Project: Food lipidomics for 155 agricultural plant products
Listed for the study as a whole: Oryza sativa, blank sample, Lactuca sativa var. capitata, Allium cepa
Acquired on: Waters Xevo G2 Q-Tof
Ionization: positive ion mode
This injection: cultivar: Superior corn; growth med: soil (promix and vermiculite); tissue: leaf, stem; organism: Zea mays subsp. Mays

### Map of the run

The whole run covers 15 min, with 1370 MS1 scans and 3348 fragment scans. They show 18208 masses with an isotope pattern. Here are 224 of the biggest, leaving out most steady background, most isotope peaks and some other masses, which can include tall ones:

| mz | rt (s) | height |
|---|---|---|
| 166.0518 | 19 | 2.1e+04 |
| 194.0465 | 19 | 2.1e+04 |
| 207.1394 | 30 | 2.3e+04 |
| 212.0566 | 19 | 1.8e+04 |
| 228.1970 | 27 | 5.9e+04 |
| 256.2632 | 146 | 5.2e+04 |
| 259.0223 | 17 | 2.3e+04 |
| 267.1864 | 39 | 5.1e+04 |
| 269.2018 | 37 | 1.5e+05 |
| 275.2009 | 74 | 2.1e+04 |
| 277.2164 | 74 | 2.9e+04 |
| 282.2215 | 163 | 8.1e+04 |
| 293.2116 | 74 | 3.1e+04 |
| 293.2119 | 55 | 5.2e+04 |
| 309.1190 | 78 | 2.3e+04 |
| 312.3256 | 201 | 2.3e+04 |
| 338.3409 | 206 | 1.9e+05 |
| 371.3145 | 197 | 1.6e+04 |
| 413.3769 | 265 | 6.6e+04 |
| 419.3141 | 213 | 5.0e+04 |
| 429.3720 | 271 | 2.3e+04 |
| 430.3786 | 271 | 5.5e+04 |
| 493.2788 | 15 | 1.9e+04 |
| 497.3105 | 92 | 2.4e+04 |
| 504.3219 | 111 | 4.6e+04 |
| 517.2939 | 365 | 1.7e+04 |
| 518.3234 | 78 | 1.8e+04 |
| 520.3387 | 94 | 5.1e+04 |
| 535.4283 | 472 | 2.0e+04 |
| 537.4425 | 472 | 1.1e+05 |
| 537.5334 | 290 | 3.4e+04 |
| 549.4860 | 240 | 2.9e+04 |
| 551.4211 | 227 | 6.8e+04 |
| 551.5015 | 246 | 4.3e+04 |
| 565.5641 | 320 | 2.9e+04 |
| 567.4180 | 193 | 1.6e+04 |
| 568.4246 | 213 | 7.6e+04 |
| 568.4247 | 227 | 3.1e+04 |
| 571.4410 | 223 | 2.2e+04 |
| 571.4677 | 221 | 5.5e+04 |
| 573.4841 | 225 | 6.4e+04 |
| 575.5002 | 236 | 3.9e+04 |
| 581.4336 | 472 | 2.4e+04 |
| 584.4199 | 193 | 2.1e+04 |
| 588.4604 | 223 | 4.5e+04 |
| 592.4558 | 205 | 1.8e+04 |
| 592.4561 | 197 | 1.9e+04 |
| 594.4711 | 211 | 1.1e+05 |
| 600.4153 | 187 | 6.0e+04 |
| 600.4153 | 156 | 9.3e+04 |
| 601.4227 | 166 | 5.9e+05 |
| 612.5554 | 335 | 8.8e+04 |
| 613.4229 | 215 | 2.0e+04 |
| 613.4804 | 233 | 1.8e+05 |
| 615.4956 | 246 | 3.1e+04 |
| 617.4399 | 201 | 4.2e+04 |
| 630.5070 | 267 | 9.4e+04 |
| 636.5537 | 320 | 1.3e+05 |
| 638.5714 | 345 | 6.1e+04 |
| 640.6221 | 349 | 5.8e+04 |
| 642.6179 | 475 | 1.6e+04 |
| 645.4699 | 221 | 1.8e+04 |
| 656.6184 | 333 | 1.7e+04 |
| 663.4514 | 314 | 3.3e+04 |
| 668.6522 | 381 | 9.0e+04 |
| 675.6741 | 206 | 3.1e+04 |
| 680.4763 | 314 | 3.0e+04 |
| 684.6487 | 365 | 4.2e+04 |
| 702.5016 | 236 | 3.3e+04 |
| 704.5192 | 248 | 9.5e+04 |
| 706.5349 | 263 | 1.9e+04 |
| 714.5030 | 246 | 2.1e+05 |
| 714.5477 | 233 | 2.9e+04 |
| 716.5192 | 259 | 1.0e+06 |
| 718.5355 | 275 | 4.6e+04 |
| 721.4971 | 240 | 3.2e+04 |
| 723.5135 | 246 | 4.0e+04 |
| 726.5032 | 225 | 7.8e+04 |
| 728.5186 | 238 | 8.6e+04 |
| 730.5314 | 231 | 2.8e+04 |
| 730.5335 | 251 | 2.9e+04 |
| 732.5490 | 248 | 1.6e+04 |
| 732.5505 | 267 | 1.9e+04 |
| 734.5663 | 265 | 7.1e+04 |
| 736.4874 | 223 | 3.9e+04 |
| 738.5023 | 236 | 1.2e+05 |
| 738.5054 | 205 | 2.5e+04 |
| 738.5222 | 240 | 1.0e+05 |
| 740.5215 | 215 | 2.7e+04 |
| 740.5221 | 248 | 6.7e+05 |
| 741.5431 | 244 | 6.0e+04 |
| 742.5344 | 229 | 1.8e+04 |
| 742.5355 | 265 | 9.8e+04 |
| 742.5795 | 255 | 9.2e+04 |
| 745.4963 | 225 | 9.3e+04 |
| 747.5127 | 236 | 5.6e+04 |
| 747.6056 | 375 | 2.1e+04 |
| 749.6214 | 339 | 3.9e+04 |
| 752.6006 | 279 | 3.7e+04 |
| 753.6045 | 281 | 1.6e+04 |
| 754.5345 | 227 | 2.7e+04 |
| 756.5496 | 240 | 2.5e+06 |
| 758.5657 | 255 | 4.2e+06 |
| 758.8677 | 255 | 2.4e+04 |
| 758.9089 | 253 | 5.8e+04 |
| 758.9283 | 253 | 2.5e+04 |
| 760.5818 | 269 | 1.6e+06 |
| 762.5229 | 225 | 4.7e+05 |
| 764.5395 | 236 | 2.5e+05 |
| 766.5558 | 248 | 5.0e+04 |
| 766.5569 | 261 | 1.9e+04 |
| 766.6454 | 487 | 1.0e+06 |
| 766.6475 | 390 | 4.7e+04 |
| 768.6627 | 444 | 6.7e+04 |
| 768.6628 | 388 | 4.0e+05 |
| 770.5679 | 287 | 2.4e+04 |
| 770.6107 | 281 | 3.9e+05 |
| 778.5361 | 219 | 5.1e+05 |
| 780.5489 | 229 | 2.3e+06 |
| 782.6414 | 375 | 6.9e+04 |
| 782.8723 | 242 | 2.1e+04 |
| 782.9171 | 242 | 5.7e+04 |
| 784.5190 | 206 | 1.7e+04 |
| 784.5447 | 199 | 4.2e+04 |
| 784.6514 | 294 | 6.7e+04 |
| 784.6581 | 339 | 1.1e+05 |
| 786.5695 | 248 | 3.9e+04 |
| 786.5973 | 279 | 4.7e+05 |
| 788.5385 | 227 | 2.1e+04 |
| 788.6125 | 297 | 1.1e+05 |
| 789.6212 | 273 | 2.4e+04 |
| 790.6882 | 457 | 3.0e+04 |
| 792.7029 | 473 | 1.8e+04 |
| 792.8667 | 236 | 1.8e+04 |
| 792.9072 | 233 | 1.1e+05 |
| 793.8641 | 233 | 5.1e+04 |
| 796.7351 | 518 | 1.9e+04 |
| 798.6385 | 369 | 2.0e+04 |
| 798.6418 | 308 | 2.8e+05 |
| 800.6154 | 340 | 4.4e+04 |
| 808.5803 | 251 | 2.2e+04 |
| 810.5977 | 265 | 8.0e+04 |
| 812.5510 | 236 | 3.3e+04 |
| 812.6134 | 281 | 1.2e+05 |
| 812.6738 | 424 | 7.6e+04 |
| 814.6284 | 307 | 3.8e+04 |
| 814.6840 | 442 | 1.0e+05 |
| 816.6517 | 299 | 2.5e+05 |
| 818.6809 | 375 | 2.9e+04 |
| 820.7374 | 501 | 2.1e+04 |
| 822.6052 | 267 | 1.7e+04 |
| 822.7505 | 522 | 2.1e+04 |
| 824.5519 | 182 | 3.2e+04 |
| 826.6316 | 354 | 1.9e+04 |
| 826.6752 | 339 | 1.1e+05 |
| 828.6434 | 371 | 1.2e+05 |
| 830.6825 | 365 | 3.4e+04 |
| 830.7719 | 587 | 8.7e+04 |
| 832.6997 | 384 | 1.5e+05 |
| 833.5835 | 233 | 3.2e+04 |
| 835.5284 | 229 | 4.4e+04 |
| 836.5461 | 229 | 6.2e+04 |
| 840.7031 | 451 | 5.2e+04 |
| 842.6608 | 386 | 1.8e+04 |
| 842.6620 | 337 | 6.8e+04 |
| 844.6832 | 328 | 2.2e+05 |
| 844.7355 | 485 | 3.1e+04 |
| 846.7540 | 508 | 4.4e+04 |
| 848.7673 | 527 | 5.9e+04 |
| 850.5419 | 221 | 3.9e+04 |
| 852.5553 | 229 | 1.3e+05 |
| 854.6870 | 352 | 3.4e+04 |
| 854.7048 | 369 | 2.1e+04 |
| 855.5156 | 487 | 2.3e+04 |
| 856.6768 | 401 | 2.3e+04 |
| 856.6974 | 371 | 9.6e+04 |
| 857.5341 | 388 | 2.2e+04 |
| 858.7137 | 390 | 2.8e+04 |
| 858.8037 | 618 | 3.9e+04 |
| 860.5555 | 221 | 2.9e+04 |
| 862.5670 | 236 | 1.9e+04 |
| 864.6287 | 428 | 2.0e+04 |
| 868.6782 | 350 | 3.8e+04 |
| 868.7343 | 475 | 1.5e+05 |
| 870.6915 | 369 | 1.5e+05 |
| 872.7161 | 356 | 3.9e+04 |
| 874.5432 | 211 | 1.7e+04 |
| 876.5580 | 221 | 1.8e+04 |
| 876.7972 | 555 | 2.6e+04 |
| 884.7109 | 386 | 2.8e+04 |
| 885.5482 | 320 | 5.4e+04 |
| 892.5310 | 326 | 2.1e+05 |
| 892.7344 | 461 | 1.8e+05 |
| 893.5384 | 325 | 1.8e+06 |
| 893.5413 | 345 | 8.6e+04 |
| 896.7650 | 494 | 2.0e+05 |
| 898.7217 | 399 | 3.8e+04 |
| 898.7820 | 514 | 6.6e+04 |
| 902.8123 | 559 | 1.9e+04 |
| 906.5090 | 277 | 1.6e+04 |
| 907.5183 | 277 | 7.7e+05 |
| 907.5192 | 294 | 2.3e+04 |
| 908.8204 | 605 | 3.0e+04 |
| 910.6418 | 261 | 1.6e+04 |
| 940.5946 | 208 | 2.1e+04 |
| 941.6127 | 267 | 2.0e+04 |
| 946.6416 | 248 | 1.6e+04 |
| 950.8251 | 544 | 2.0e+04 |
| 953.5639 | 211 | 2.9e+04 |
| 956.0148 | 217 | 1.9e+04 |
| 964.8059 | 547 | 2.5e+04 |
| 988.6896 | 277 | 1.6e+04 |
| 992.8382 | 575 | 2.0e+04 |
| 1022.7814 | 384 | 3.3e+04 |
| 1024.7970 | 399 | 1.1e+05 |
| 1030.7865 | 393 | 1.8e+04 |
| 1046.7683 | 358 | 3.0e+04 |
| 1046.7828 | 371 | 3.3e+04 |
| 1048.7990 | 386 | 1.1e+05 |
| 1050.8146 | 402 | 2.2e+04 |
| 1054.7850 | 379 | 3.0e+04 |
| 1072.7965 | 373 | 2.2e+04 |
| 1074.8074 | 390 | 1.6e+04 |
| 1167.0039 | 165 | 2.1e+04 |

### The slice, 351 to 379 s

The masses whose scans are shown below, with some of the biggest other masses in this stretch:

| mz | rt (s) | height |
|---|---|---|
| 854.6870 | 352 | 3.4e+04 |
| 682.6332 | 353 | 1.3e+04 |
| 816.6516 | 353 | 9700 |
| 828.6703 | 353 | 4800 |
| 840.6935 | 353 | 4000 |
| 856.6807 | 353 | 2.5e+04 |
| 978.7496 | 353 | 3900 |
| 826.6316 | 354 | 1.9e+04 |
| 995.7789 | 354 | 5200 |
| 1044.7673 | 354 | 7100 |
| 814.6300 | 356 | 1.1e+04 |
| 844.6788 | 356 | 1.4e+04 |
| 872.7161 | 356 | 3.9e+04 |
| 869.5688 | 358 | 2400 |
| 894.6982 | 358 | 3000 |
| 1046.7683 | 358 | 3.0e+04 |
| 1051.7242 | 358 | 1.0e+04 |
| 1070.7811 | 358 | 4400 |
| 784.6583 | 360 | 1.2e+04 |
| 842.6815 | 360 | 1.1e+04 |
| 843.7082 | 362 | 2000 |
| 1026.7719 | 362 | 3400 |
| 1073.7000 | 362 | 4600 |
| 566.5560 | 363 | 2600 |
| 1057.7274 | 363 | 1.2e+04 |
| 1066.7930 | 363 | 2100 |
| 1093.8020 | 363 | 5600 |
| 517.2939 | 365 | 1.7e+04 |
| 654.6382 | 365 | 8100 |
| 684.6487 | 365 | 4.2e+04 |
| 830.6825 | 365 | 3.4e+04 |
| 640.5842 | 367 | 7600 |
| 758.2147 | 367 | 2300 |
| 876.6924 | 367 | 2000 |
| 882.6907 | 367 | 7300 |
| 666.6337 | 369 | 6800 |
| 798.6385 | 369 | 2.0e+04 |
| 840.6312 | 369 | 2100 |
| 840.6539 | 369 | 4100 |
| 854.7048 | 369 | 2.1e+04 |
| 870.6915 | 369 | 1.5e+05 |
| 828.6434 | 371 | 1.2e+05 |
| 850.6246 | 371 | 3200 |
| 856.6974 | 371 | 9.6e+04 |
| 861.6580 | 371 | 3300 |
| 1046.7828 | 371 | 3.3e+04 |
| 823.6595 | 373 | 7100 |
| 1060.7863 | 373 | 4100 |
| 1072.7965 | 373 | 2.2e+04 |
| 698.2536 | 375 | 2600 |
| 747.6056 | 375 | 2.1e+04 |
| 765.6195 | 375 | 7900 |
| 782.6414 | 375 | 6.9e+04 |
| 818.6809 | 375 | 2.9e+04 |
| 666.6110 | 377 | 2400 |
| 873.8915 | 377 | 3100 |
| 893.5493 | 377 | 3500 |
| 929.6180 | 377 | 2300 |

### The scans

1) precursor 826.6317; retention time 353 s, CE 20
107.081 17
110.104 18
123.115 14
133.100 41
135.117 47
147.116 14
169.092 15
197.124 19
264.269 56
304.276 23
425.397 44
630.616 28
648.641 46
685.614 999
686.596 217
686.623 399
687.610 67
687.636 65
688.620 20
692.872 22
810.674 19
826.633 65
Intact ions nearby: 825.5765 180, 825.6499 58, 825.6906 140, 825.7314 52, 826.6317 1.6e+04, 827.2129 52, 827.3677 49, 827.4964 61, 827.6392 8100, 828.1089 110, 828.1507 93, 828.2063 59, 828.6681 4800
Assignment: Fragments are those of a phosphatidylethanolamine. Mass fits PE 42:3, C47H88NO8P, as [M+H]+. Sum composition; the individual chains are not resolved.
Fragment ions: 133.100 C10H13+; 135.117 C10H15+; 264.269 C18H34N+; 425.397 C27H53O3+; 685.614 C45H81O4+ (C2H8NO4P lost); 686.623 C41H85NO4P+ (C6H4O4 lost); 826.633 precursor

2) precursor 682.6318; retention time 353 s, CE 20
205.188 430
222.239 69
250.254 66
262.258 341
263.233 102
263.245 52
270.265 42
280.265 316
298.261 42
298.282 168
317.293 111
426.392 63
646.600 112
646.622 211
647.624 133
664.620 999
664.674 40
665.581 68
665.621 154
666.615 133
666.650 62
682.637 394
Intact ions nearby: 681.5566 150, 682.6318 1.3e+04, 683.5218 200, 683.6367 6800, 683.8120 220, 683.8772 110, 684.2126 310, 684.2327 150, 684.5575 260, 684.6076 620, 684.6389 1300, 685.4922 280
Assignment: Ion formula probably C42H84NO5+. Confidence 0.90.
Fragment ions: 250.254 C17H32N+; 280.265 C18H34NO+; 426.392 C26H52NO3+; 664.620 C42H82NO4+ (H2O lost); 682.637 precursor

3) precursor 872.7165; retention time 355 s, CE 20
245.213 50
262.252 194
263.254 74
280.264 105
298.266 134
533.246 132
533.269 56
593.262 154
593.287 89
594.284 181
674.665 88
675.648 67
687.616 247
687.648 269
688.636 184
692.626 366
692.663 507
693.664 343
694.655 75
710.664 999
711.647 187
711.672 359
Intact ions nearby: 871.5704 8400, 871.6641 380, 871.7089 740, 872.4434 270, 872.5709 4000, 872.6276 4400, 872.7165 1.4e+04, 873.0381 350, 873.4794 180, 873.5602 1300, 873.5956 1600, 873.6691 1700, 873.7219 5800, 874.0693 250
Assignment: C50H98NO10+; most likely C50H97NO10 as [M+H]+. No structure assigned. Confidence 0.85.
Fragment ions: 245.213 C14H29O3+; 262.252 C18H32N+; 280.264 C18H34NO+; 298.266 C22H34+•; 687.616 C41H83O7+ (C9H15NO3 lost); 687.648 C42H87O6+ (C8H11NO4 lost); 688.636 C45H84O4+•; 710.664 C44H88NO5+ (C6H10O5 lost); 711.647 C44H87O6+ (C6H11NO4 lost)

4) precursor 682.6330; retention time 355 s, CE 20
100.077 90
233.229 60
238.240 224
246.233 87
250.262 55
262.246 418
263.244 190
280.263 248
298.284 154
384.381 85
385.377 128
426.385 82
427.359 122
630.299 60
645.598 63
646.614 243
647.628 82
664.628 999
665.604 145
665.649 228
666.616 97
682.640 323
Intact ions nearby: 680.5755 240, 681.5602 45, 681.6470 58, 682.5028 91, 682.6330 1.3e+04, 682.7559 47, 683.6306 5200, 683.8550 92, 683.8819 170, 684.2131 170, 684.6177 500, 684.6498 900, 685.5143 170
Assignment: C42H84NO5+; most likely C42H83NO5 as [M+H]+. No structure assigned. Confidence 0.75.
Fragment ions: 280.263 C18H34NO+; 646.614 C42H80NO3+ (2 H2O lost); 664.628 C42H82NO4+ (H2O lost); 665.604 C42H81O5+ (NH3 lost); 682.640 precursor

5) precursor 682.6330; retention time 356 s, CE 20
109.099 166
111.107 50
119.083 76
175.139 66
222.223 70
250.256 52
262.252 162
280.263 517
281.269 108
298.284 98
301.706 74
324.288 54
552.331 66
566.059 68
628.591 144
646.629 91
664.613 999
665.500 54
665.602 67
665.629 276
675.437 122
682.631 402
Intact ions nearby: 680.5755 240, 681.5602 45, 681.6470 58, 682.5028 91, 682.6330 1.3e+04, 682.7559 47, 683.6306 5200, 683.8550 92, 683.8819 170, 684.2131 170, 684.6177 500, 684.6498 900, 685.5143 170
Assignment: Ion formula probably C42H84NO5+.

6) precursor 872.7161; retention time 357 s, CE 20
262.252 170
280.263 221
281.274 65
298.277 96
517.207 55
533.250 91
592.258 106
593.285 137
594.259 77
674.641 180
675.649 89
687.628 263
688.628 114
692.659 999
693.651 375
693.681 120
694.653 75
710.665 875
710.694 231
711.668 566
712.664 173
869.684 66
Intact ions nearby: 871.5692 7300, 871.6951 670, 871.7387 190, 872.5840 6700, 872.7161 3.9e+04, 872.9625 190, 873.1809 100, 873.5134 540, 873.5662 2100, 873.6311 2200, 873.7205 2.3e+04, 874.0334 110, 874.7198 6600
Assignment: C50H98NO10+; most likely C50H97NO10 as [M+H]+. No structure assigned. Confidence 0.95. Class: Sphingolipids.
Fragment ions: 262.252 C18H32N+; 280.263 C18H34NO+; 674.641 C44H84NO3+ (C6H14O7 lost); 692.659 C44H86NO4+ (C6H12O6 lost); 693.651 C48H85O2+; 693.681 C48H87NO+•; 710.665 C44H88NO5+ (C6H10O5 lost); 710.694 C49H90O2+•; 711.668 C48H87O3+; 712.664 C47H86NO3+

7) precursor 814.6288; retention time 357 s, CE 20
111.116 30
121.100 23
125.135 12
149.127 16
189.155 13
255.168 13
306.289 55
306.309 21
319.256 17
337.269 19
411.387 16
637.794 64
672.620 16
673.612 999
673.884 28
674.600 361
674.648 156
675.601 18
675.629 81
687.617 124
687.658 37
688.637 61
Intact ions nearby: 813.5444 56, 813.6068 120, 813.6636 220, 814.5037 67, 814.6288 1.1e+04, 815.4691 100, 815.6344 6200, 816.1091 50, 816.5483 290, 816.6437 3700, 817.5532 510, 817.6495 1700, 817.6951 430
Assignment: Lipid: PE 41:2 (C46H88NO8P, [M+H]+).
Fragment ions: 673.612 C44H81O4+ (C2H8NO4P lost); 674.648 C44H84NO3+ (C2H5O5P lost); 675.629 C44H83O4+ (C2H6NO4P lost)

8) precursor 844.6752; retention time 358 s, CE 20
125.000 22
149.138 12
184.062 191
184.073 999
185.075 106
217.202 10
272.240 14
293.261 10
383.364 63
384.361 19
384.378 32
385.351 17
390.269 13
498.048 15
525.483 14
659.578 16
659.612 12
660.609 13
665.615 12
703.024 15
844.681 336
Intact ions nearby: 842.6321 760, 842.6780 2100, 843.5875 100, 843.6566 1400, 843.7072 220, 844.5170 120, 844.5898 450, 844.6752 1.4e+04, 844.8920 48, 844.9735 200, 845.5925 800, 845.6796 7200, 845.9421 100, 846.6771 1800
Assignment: Fragments are those of a phosphatidylcholine. Mass fits PC 40:1, C48H94NO8P, as [M+H]+.
Fragment ions: 184.073 C5H15NO4P+; 844.681 precursor

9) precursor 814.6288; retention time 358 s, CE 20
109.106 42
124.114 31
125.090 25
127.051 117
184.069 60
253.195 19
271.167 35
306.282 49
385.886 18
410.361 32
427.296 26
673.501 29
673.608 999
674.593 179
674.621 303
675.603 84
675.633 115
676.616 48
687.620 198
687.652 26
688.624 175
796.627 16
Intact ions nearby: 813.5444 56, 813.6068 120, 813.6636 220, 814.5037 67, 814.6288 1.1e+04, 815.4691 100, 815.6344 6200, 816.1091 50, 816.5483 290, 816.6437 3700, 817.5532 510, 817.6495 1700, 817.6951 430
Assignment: Ion formula probably C46H89NO8P+. Confidence 0.75. Class: Glycerophospholipids.
Fragment ions: 127.051 C3H12O3P+; 674.621 C40H85NO4P+ (C6H4O4 lost); 675.603 C40H84O5P+ (C6H5NO3 lost); 688.624 C44H82NO4+ (C2H7O4P lost)

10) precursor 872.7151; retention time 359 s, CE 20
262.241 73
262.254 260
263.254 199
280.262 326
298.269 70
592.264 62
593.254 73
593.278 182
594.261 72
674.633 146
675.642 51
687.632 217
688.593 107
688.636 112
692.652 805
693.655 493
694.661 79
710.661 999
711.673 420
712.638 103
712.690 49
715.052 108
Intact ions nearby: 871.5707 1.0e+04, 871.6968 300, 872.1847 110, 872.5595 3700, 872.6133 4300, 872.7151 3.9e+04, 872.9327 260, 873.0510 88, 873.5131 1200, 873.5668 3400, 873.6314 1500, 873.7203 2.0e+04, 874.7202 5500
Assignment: C50H98NO10+; most likely C50H97NO10 as [M+H]+. No structure assigned. Confidence 0.95.
Fragment ions: 262.254 C18H32N+; 280.262 C18H34NO+; 674.633 C40H84NO6+ (C10H14O4 lost); 675.642 C48H83O+; 688.636 C45H84O4+•; 692.652 C44H86NO4+ (C6H12O6 lost); 693.655 C48H85O2+; 710.661 C48H86O3+•; 712.638 C47H84O4+•

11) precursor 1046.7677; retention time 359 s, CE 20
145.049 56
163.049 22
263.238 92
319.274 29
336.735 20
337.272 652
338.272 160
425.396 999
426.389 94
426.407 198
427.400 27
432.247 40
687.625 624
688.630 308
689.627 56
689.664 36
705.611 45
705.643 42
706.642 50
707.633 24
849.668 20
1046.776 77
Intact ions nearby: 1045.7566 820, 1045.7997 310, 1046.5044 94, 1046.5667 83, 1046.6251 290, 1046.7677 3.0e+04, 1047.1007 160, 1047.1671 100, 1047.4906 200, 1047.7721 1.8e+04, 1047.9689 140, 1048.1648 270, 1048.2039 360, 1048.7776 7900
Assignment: The fragments point to digalactosyldiacylglycerol: DGDG 18:2_24:0, C57H104O15, [M+NH4]+. Double-bond positions are not determined.
Fragment ions: 145.049 C6H9O4+; 263.238 C18H31O+; 687.625 C45H83O4+; 705.643 C45H85O5+; 1046.776 precursor

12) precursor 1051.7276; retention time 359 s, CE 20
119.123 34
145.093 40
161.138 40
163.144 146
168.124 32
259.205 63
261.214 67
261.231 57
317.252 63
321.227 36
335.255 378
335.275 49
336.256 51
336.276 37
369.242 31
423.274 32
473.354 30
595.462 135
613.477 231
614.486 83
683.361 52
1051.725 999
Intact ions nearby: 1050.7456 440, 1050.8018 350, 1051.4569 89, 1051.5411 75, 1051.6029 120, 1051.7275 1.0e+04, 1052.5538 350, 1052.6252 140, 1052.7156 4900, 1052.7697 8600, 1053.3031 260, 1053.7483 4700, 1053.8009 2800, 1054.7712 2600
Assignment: Appears at about the same time as scan 11, and the two masses fit one molecule, C57H104O15, as [M+NH4]+ there and [M+Na]+ here. Without that clue: Low-mass fragments fit 163.144 C7H19N2O2+.

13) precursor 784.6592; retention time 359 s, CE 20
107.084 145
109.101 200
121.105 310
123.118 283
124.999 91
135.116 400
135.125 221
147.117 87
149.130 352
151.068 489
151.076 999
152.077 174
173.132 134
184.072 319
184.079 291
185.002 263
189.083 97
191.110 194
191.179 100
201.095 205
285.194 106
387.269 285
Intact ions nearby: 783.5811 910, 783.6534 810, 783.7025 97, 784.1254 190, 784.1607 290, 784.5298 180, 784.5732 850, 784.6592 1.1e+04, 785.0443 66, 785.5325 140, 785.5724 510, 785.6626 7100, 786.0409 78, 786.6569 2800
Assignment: Low-mass fragments fit 173.132 C13H17+, 151.076 C9H11O2+, 147.117 C11H15+, 123.118 C9H15+, 109.101 C8H13+.

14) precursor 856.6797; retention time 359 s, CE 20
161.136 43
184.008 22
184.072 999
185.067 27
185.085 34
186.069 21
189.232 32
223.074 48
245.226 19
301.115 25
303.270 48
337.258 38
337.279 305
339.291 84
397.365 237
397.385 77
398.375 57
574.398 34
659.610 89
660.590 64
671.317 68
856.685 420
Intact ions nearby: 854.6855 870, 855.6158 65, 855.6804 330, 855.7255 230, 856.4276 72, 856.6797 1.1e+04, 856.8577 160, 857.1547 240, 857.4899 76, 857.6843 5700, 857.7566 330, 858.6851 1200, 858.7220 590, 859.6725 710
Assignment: Level 4: C49H95NO8P+.
Fragment ions: 184.072 C5H15NO4P+; 223.074 C15H11O2+; 339.291 C21H39O3+; 397.365 C25H49O3+; 397.385 C29H49+; 856.685 precursor

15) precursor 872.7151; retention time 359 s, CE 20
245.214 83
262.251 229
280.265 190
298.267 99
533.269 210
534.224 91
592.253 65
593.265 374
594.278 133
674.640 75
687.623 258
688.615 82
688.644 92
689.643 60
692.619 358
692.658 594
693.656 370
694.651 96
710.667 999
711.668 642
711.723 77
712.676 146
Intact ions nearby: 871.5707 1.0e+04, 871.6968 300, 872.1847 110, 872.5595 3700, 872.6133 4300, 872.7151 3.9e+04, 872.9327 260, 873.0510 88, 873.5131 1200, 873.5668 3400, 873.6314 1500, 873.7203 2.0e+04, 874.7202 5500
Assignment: Likely the lipid HexCer 44:1;O4 (C50H97NO10, [M+H]+). Confidence 0.75.
Fragment ions: 280.265 C18H34NO+; 688.644 C41H86NO6+ (C9H12O4 lost); 689.643 C45H85O4+ (C5H13NO6 lost); 692.619 C43H82NO5+ (C7H16O5 lost); 692.658 C44H86NO4+ (C6H12O6 lost); 693.656 C48H85O2+; 694.651 C47H84NO2+; 710.667 C44H88NO5+ (C6H10O5 lost); 711.668 C48H87O3+; 711.723 C46H95O4+ (C4H3NO6 lost); 712.676 C48H88O3+•

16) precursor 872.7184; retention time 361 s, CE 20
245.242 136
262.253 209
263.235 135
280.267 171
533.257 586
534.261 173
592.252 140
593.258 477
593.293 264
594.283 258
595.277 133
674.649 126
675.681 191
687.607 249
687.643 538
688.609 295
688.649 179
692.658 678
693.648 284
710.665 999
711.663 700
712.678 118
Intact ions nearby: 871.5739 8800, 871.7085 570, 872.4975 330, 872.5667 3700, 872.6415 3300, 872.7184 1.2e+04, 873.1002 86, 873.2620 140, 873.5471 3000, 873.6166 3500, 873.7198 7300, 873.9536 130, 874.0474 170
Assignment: Ion formula probably C50H98NO10+. This scan alone may not settle the call.

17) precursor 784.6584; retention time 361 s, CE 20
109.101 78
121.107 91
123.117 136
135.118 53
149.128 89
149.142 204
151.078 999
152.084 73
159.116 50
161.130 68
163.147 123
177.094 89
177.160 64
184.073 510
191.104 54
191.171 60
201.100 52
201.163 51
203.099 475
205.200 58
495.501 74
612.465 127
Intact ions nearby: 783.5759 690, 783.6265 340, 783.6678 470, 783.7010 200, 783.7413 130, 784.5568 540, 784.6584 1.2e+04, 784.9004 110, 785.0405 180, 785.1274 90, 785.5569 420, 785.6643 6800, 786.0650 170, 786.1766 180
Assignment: Low-mass fragments fit 149.128 C6H17N2O2+, 123.117 C9H15+, 109.101 C8H13+.

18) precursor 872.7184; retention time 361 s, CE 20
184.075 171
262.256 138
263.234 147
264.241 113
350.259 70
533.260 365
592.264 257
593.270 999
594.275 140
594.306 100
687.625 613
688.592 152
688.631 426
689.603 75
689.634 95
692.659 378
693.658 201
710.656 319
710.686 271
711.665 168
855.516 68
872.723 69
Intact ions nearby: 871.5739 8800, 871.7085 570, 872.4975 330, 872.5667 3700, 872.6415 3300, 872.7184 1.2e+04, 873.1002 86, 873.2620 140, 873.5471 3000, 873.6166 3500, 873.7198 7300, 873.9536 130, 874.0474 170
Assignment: Composition C50H98NO10+; not identified further. This scan alone may not settle the call.

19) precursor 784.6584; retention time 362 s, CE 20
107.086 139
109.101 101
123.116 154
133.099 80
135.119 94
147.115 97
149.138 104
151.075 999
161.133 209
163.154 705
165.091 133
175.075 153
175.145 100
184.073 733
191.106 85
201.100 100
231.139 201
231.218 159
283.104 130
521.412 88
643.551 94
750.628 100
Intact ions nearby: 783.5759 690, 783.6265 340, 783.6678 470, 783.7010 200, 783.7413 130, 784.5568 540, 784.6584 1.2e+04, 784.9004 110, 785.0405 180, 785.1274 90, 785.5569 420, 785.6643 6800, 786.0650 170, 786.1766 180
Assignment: Low-mass fragments fit 161.133 C12H17+, 109.101 C8H13+, 107.086 C8H11+.

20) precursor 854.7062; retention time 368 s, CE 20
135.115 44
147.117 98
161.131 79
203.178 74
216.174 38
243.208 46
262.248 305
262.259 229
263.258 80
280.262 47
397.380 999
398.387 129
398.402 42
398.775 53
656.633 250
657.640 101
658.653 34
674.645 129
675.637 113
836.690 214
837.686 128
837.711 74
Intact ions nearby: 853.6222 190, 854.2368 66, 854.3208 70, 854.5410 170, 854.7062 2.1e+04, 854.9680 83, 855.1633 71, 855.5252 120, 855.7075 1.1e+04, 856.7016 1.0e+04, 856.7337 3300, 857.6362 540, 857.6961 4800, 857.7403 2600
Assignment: Mass differences fit NH3 to 837.686, C6H12O6 to 674.645. Low-mass fragments fit 147.117 C11H15+.

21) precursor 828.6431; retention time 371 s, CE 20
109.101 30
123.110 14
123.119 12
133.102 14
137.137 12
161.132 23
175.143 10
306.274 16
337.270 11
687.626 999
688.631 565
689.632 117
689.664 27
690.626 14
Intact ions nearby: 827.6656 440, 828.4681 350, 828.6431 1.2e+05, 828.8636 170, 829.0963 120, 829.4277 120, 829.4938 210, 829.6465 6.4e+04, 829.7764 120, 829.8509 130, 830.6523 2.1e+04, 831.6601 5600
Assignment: Level 3: PE 42:2 | C47H90NO8P | [M+H]+.
Fragment ions: 687.626 C45H83O4+ (C2H8NO4P lost)

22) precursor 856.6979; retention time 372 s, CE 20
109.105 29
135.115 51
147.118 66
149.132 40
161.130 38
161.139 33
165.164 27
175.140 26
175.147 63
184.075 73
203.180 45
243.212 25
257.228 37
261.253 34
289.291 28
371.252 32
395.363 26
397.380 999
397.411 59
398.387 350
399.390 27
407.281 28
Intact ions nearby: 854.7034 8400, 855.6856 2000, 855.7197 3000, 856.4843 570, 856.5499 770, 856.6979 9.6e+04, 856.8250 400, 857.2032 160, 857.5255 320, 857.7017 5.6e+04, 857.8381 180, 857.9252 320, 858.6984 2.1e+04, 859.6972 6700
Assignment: Composition C53H94NO7+; not identified further. This scan alone may not settle the call.

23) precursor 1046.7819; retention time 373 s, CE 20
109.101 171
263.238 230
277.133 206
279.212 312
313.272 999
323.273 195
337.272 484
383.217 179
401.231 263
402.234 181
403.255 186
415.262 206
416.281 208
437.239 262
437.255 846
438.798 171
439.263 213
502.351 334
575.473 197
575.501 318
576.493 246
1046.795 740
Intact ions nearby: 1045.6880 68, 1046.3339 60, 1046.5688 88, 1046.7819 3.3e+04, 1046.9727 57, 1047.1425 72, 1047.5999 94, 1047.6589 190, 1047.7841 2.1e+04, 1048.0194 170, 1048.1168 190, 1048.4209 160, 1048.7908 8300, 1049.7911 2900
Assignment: Low-mass fragments fit 109.101 C8H13+.

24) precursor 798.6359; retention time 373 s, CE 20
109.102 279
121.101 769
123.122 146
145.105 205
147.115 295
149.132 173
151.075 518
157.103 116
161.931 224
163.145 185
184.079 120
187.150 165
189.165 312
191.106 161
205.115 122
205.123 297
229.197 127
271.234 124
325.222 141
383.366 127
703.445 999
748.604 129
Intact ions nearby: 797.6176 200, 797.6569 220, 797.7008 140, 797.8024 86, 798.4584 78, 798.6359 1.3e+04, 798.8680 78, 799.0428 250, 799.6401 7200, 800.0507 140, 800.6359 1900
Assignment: Low-mass fragments fit 149.132 C11H17+, 121.101 C9H13+, 109.102 C8H13+.

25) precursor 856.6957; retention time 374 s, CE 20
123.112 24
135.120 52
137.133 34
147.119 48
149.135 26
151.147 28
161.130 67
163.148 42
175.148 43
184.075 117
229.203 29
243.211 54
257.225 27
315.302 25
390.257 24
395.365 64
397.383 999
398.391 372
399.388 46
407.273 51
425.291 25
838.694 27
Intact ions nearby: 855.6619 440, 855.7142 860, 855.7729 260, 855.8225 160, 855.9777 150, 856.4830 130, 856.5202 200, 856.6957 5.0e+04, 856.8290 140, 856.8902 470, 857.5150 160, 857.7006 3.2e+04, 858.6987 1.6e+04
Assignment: C53H94NO7+; most likely C53H90O7 as [M+NH4]+. No structure assigned. Confidence 0.96.
Possible structures for C53H90O7 [M+NH4]+ (probability): CCCCCCC=CCC=CCCCCCCC(=O)OCC1OC(OC2CCC3(C)C(=CCC4C3CCC3(C)C(C(C)CCC(CC)C(C)C)CCC43)C2)C(O)C(O)C1O (27%); CCCCCC=CCC=CCCCCCCCC(=O)OC1C(O)C(CO)OC(OC2CCC3(C)C(=CCC4C3CCC3(C)C(C(C)CCC(CC)C(C)C)CCC43)C2)C1O (13%); CCCCCCC=CCC=CCCCCCCCC(=O)OCC1OC(OC2CCC3(C)C(=CCC4C3CCC3(C)C(C(C)CCC(C)C(C)C)CCC43)C2)C(O)C(O)C1O (5%); other (55%)
Fragment ions: 163.148 C12H19+; 175.148 C13H19+; 243.211 C18H27+; 397.383 C29H49+; 398.391 C29H50+•; 407.273 C31H35+

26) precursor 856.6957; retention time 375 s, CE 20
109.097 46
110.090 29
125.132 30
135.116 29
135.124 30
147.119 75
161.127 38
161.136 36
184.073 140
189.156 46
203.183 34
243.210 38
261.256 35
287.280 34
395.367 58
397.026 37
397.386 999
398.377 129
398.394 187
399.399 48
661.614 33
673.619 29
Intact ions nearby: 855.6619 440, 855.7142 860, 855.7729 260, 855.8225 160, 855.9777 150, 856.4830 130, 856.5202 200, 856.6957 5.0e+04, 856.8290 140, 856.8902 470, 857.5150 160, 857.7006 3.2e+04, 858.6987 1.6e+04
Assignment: Composition C53H94NO7+; not identified further. This scan alone may not settle the call.

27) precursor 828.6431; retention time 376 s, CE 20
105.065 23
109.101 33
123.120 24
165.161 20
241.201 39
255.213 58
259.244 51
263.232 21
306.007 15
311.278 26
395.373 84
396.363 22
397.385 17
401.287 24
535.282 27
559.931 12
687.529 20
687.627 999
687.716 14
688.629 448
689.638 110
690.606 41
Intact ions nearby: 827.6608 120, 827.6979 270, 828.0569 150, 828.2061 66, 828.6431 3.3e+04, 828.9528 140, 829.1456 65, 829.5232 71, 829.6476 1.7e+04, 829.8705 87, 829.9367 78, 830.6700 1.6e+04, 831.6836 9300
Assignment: phosphatidylethanolamine; PE 42:2; C47H90NO8P; [M+H]+.
Fragment ions: 687.627 C45H83O4+ (C2H8NO4P lost); 690.606 C43H80NO5+ (C4H11O3P lost)

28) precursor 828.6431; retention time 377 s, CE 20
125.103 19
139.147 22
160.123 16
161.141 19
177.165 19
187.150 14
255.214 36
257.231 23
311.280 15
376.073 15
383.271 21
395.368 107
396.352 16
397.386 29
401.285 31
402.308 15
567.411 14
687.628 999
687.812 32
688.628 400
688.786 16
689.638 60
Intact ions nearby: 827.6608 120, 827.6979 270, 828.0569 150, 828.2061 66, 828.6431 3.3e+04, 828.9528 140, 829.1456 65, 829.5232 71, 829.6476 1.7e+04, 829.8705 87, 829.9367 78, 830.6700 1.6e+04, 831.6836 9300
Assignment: PE 42:2, C47H90NO8P, [M+H]+; phosphatidylethanolamine by its class-specific fragments.
Fragment ions: 395.368 C29H47+; 687.628 C45H83O4+ (C2H8NO4P lost)

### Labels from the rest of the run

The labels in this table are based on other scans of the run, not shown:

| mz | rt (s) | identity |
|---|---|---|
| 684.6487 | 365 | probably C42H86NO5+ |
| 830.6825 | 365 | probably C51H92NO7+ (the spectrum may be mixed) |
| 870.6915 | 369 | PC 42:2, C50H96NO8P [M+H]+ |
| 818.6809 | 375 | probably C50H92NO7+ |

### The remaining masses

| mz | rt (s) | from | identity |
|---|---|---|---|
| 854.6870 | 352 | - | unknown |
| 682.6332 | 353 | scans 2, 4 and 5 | probably C42H83NO5 [M+H]+ |
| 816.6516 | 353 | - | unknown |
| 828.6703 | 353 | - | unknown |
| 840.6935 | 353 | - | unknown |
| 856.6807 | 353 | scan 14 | C49H95NO8P+ |
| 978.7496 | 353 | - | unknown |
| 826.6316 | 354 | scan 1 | PE 42:3, C47H88NO8P [M+H]+ |
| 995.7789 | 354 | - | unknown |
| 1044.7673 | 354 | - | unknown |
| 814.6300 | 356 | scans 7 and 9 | PE 41:2, C46H88NO8P [M+H]+ |
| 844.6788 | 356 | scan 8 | PC 40:1, C48H94NO8P [M+H]+ |
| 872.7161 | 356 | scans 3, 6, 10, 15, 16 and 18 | likely HexCer 44:1;O4, C50H97NO10 [M+H]+ |
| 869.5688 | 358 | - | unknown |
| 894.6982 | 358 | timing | probably [M+Na]+ of the molecule that gives 872.7161 (likely HexCer 44:1;O4) |
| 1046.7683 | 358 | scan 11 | DGDG 18:2_24:0, C57H104O15 [M+NH4]+ |
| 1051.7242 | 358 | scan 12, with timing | probably [M+Na]+ of the molecule that gives 1046.7683 (DGDG 18:2_24:0) |
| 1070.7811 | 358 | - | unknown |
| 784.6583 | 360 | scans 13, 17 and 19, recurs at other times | unknown (perhaps background, or a peak's tail) |
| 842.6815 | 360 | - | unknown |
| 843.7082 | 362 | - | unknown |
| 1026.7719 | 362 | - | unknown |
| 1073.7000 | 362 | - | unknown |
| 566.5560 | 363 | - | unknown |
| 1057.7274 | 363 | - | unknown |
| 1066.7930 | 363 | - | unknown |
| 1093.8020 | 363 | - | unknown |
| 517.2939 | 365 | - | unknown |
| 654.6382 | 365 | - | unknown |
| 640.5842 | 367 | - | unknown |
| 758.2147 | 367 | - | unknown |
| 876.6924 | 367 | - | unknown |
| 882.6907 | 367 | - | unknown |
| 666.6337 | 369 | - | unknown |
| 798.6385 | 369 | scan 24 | unknown |
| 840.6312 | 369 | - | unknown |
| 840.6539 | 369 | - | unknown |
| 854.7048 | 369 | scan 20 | unknown |
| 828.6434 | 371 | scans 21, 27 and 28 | PE 42:2, C47H90NO8P [M+H]+ |
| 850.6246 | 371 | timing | probably [M+Na]+ of the molecule that gives 828.6434 (PE 42:2) |
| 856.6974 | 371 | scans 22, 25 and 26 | probably C53H90O7 [M+NH4]+ |
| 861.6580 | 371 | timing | probably [M+Na]+ of the molecule that gives 856.6974 (C53H90O7) |
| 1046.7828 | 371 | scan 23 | unknown |
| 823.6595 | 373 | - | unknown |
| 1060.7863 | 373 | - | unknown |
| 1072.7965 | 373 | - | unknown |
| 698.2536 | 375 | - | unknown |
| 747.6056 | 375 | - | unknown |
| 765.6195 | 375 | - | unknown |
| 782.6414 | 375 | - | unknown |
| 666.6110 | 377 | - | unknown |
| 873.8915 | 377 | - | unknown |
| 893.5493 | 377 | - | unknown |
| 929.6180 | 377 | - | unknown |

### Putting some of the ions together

- At 356 s, 2 masses probably come from one molecule, likely HexCer 44:1;O4 (C50H97NO10): 872.7161 [M+H]+ and 894.6982 [M+Na]+.
- At 358 s, 2 masses probably come from one molecule, DGDG 18:2_24:0 (C57H104O15): 1046.7683 [M+NH4]+ and 1051.7242 [M+Na]+.
- At 371 s, 2 masses probably come from one molecule, PE 42:2 (C47H90NO8P): 828.6434 [M+H]+ and 850.6246 [M+Na]+.
- At 371 s, 2 masses probably come from one molecule, C53H90O7: 856.6974 [M+NH4]+ and 861.6580 [M+Na]+.